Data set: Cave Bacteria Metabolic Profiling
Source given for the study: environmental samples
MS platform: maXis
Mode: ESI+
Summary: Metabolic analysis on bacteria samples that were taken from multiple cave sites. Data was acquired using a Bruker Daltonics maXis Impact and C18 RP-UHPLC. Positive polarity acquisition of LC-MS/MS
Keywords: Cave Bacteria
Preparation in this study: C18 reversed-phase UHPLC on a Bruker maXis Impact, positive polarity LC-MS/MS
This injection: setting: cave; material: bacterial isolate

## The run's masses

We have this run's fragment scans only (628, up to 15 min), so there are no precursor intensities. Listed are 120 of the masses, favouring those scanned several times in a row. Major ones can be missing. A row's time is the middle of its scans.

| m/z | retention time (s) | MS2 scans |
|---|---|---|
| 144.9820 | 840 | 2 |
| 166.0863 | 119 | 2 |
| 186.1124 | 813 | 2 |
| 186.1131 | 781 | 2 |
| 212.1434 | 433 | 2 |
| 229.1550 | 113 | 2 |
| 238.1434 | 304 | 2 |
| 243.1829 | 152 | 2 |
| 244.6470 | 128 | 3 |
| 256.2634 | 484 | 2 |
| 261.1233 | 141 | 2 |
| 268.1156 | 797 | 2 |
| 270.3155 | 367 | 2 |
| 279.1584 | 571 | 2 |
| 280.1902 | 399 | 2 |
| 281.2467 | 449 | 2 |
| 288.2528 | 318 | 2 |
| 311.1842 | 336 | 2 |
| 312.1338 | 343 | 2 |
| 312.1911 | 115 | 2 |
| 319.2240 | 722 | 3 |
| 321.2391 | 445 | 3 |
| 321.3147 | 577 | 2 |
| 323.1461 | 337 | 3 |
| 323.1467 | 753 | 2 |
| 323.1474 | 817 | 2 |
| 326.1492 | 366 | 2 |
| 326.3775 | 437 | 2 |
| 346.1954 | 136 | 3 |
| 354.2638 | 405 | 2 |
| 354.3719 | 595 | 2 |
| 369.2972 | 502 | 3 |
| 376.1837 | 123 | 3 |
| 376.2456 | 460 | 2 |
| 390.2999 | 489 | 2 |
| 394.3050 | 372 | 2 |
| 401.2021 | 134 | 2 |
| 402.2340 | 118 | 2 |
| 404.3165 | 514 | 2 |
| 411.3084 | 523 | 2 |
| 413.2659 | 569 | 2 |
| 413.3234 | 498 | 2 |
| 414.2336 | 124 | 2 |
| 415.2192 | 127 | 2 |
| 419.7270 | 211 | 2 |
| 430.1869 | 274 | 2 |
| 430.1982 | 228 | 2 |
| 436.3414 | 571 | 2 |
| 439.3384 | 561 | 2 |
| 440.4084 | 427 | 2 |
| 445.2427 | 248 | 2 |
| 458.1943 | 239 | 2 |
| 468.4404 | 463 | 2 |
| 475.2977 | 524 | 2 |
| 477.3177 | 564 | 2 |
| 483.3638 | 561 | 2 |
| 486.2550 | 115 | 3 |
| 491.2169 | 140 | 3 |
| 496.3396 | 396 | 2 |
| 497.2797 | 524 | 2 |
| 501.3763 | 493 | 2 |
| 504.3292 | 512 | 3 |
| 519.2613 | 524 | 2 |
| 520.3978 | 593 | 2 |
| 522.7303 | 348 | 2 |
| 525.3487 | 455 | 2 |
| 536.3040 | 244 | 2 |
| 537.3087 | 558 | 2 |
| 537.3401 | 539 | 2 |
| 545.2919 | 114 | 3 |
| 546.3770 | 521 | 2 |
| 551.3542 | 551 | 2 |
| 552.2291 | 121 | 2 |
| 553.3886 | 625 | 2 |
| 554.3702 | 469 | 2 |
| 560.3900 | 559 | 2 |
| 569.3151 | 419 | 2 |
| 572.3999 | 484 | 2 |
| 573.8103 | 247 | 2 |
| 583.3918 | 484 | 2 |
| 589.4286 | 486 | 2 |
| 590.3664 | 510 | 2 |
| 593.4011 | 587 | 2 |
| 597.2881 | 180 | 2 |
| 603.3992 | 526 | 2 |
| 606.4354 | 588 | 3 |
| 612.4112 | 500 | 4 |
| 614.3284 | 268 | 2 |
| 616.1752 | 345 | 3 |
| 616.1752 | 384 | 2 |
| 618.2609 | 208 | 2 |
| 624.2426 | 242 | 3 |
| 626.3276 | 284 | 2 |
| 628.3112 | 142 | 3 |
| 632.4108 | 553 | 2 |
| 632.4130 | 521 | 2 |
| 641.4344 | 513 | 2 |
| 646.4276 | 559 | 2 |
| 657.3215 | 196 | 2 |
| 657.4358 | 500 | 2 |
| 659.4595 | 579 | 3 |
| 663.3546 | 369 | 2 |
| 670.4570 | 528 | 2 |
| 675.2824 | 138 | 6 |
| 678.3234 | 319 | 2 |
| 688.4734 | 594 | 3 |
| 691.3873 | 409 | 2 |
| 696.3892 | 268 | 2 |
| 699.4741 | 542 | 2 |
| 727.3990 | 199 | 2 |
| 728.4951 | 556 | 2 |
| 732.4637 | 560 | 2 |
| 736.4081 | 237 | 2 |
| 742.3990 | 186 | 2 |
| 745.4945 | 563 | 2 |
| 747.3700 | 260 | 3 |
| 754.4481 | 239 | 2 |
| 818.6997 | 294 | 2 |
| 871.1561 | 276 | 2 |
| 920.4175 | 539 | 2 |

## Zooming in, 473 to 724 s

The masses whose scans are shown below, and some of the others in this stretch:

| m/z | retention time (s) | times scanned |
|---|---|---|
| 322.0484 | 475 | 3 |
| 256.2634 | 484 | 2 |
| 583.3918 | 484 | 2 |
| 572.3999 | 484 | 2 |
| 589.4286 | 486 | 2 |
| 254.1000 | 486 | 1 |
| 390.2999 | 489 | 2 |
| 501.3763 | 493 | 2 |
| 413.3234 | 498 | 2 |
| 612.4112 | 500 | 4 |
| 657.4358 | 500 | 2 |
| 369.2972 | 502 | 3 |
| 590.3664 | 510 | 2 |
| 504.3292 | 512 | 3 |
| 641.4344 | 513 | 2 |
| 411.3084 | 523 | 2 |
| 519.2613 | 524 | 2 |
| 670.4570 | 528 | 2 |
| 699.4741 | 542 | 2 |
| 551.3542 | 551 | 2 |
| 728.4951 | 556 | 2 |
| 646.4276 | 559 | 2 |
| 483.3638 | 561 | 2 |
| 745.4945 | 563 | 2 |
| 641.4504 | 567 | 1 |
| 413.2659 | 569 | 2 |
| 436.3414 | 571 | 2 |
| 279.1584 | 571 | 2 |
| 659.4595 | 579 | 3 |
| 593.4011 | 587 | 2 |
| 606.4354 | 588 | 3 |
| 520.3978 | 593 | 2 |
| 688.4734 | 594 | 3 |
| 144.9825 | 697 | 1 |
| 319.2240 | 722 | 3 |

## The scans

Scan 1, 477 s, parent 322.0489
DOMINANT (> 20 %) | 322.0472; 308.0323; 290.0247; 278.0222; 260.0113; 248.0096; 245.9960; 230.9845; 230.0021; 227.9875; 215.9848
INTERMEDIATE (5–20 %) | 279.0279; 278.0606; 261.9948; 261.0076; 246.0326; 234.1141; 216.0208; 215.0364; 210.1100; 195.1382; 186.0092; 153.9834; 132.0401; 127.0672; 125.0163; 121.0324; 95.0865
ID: Neutral losses: CH4O to 290.0247, CO2 to 278.0606, C3H9NO2 to 230.9845. Formula candidates: C13H12N3O5S+ 0.64. The first would be C13H11N3O5S as [M+H]+. Assuming C13H12N3O5S+: assigned ions: 308.0323 C12H10N3O5S+, 290.0247 C12H8N3O4S+, 278.0606 C12H12N3O3S+, 278.0222 C11H8N3O4S+, 260.0113 C11H6N3O3S+, 246.0326 C11H8N3O2S+, 132.0401 C3H6N3O3+, 125.0163 C5H5N2S+.

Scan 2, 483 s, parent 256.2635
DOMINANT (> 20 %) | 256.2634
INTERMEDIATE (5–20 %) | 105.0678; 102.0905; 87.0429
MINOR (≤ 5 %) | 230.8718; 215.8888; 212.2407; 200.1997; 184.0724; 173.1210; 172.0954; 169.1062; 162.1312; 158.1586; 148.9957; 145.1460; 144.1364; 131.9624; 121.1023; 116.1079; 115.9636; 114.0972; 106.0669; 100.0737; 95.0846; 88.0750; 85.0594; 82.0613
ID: Best ion formula, uncertain: C16H34NO+.

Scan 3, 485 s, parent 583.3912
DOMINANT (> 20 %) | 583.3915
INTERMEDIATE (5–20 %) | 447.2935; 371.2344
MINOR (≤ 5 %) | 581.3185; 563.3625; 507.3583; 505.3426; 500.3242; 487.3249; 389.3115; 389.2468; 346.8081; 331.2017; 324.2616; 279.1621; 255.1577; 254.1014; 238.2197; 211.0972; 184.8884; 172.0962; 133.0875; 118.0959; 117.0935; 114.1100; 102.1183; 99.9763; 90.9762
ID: Neutral losses: C6H6 to 505.3426. By mass alone: 118.0959 C4H12N3O+.

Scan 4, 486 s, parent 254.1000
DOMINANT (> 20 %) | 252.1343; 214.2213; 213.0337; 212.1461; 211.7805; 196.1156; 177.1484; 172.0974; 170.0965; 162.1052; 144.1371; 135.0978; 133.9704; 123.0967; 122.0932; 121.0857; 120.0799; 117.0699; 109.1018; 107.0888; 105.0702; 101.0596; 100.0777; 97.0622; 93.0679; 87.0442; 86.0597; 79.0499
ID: By mass alone: 109.1018 C8H13+, 87.0442 C4H7O2+, 86.0597 C4H8NO+. Formula candidates: C12H16NO5+ 0.09.

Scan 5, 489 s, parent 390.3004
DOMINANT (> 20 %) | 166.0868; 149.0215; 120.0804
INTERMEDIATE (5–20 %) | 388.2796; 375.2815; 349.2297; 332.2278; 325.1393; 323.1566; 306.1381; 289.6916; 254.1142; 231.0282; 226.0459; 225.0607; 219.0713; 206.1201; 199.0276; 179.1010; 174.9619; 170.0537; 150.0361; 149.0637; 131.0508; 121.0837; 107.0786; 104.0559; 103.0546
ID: Likely Phe-C15:0, CCCCCCCCCCCCCCC(=O)NC(Cc1ccccc1)C(=O)O or a close isomer (C24H39NO3, [M+H]+). Estimated probability 0.75. Class: Carboxylic acids and derivatives.
Possible structures for C24H39NO3 [M+H]+ (probability):
- Phe-C15:0, CCCCCCCCCCCCCCC(=O)NC(Cc1ccccc1)C(=O)O: 0.21
- something else: 0.79
Peak formulas, by exact mass:
- 103.0546 C8H7+
- 120.0804 C8H10N+
- 131.0508 C9H7O+
- 166.0868 C9H12NO2+
- 206.1201 C12H16NO2+

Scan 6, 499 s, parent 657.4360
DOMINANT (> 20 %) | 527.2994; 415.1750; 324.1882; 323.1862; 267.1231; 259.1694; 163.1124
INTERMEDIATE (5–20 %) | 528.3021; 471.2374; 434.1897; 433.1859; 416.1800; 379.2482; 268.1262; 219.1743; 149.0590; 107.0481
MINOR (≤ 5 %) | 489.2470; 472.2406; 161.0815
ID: Tentatively CC(C)(C)c1cc(CCC(=O)OCC(CO)(CO)COC(=O)CCc2cc(C(C)(C)C)c(O)c(C(C)(C)C)c2)cc(C(C)(C)C)c1O (C39H60O8, [M+H]+). Estimated probability 0.65.
Possible structures for C39H60O8 [M+H]+ (probability):
- CC(C)(C)c1cc(CCC(=O)OCC(CO)(CO)COC(=O)CCc2cc(C(C)(C)C)c(O)c(C(C)(C)C)c2)cc(C(C)(C)C)c1O: 0.65
- CC(C)(C)c1cc(CCC(=O)OCC(C)(COC(=O)CCc2cc(C(C)(C)C)c(O)c(C(C)(C)C)c2)C(O)O)cc(C(C)(C)C)c1O: 0.07
- something else: 0.28
Peak formulas, by exact mass:
- 107.0481 C7H7O+
- 149.0590 C9H9O2+
- 161.0815 C7H13O4+
- 163.1124 C11H15O+
- 219.1743 C15H23O+
- 259.1694 C17H23O2+
- 267.1231 C14H19O5+
- 323.1862 C18H27O5+
- 379.2482 C22H35O5+
- 415.1750 C23H27O7+
- 433.1859 C23H29O8+
- 471.2374 C27H35O7+
- 489.2470 C27H37O8+
- 527.2994 C31H43O7+

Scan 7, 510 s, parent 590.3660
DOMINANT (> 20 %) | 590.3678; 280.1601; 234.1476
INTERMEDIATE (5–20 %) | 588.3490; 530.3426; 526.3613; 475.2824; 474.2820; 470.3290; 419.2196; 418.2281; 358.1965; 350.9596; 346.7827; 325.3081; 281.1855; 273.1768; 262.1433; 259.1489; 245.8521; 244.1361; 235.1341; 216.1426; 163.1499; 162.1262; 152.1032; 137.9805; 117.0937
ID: Neutral losses: C2H4O2 to 530.3426. By mass alone: 163.1499 C12H19+.

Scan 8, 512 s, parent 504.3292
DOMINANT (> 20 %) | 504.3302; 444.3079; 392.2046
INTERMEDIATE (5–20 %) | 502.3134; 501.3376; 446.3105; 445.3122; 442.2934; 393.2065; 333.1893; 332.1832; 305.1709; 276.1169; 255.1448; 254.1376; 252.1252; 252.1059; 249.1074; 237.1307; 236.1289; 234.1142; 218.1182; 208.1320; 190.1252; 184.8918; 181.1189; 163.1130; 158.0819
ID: Ion C27H47NNaO6+, likely [M+Na]+ of C27H47NO6; structure open. A better scan would help confirm this. Estimated probability 0.88.
Peak formulas, by exact mass:
- 158.0819 C7H12NO3+
- 163.1130 C11H15O+
- 181.1189 C9H18NaO2+
- 218.1182 C13H16NO2+
- 234.1142 C13H16NO3+
- 236.1289 C13H18NO3+
- 249.1074 C12H18NaO4+
- 252.1252 C13H18NO4+
- 305.1709 C16H26NaO4+
- 332.1832 C17H27NNaO4+
- 392.2046 C19H31NNaO6+
- 444.3079 C25H43NNaO4+
- 504.3302 C27H47NNaO6+ precursor

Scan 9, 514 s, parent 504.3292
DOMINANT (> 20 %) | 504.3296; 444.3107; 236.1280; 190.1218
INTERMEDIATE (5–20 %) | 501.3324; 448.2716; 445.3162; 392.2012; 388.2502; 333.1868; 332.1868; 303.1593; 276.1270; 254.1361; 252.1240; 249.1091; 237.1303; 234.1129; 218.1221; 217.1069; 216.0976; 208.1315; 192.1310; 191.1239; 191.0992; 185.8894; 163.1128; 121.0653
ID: Ion C27H47NNaO6+, likely [M+Na]+ of C27H47NO6; structure open. A better scan would help confirm this. Estimated probability 0.85.
Peak formulas, by exact mass:
- 121.0653 C8H9O+
- 163.1128 C11H15O+
- 249.1091 C12H18NaO4+
- 252.1240 C13H18NO4+
- 303.1593 C16H24NaO4+
- 332.1868 C17H27NNaO4+
- 388.2502 C21H35NNaO4+
- 392.2012 C19H31NNaO6+
- 448.2716 C23H39NNaO6+
- 504.3296 C27H47NNaO6+ precursor

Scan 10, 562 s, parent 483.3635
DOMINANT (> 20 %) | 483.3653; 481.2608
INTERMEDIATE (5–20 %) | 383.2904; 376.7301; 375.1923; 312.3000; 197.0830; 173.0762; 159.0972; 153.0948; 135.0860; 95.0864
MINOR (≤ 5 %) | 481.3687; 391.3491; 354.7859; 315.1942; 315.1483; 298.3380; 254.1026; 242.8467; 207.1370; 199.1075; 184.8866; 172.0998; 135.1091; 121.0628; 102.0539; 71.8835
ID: By mass alone: 102.0539 C4H8NO2+, 95.0864 C7H11+.

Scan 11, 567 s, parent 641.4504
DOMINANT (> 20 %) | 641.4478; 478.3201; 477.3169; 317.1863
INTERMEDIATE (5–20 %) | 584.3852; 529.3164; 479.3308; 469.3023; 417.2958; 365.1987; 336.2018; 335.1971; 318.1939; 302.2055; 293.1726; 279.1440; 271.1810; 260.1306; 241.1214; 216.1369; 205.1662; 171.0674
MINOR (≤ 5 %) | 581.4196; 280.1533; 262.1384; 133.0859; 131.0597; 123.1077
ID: Best ion formula, uncertain: C36H62N2NaO6+. This ion alone may not settle the call. Estimated probability 0.76.
Peak formulas, by exact mass:
- 205.1662 C11H22N2Na+
- 365.1987 C20H29O6+
- 469.3023 C26H42N2NaO4+
- 581.4196 C35H58NaO5+
- 641.4478 C36H62N2NaO6+ precursor

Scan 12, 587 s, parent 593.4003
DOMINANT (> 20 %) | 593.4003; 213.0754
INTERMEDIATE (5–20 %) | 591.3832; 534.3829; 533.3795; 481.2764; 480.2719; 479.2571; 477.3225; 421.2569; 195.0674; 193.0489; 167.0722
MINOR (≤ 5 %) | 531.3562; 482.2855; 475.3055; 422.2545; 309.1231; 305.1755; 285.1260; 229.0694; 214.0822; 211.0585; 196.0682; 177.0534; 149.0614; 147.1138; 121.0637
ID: Tentatively tris(2-ethylhexyl) 2-acetyloxypropane-1,2,3-tricarboxylate, CCCCC(CC)COC(=O)CC(CC(=O)OCC(CC)CCCC)(OC(C)=O)C(=O)OCC(CC)CCCC (C32H58O8, [M+Na]+). Estimated probability 0.55.
Possible structures for C32H58O8 [M+Na]+ (probability):
- tris(2-ethylhexyl) 2-acetyloxypropane-1,2,3-tricarboxylate, CCCCC(CC)COC(=O)CC(CC(=O)OCC(CC)CCCC)(OC(C)=O)C(=O)OCC(CC)CCCC: 0.55
- CC(=O)OC(CC(=O)OCCCCCC(C)C)(CC(=O)OCCCCCC(C)C)C(=O)OCCCCCC(C)C: 0.06
- something else: 0.39
Peak formulas, by exact mass:
- 149.0614 C9H9O2+
- 167.0722 C9H11O3+
- 195.0674 C10H11O4+
- 421.2569 C22H38NaO6+
- 475.3055 C26H44NaO6+
- 477.3225 C26H46NaO6+
- 479.2571 C24H40NaO8+
- 481.2764 C24H42NaO8+
- 533.3795 C30H54NaO6+
- 593.4003 C32H58NaO8+ precursor

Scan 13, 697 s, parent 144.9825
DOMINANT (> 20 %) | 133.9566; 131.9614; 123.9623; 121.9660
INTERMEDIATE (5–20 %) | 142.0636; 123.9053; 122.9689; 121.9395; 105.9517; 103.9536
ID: Likely inorganic or metal-containing ion. Estimated probability 0.80.

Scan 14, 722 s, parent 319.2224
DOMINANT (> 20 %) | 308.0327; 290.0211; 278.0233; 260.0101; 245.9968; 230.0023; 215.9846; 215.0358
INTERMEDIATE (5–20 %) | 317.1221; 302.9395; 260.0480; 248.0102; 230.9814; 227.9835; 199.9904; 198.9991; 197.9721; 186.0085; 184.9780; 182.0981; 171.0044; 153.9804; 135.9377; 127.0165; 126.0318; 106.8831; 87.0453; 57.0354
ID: By mass alone: 87.0453 C4H7O2+, 57.0354 C3H5O+.

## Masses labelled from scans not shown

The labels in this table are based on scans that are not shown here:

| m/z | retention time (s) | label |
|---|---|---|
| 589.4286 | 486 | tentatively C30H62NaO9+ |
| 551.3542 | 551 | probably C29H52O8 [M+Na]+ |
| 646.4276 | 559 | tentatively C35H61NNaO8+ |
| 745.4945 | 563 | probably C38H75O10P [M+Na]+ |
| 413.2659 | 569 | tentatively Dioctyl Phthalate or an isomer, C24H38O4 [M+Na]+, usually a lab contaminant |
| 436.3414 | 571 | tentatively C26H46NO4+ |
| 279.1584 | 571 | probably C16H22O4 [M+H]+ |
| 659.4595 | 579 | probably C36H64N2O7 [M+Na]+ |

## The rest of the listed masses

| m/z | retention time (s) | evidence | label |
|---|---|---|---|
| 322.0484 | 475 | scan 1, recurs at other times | no label (perhaps background, or a peak's tail) |
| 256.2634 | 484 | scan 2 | tentatively C16H34NO+ |
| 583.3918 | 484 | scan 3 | no label |
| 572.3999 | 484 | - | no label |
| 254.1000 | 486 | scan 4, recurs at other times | no label (perhaps background, or a peak's tail) |
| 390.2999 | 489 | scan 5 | likely Phe-C15:0 or an isomer, C24H39NO3 [M+H]+ |
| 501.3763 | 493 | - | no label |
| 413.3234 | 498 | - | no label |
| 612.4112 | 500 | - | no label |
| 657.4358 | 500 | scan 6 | tentatively CC(C)(C)c1cc(CCC(=O)OCC(CO)(CO)COC(=O)CCc2cc(C(C)(C)C)c(O)c(C(C)(C)C)c2)cc(C(C)(C)C)c1O, C39H60O8 [M+H]+, usually a lab contaminant |
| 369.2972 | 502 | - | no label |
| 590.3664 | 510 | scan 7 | no label |
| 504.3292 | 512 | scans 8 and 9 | probably C27H47NO6 [M+Na]+ |
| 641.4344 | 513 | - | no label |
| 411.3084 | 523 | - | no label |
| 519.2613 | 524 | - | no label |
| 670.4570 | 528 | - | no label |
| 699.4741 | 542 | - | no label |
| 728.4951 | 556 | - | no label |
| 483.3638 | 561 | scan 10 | no label |
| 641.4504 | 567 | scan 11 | tentatively C36H62N2NaO6+ |
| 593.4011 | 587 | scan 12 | tentatively tris(2-ethylhexyl) 2-acetyloxypropane-1,2,3-tricarboxylate, C32H58O8 [M+Na]+, usually a lab contaminant |
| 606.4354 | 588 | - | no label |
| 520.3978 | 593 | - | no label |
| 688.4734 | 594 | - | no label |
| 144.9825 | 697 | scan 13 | probably an inorganic or metal-containing ion |
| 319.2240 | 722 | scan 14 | no label |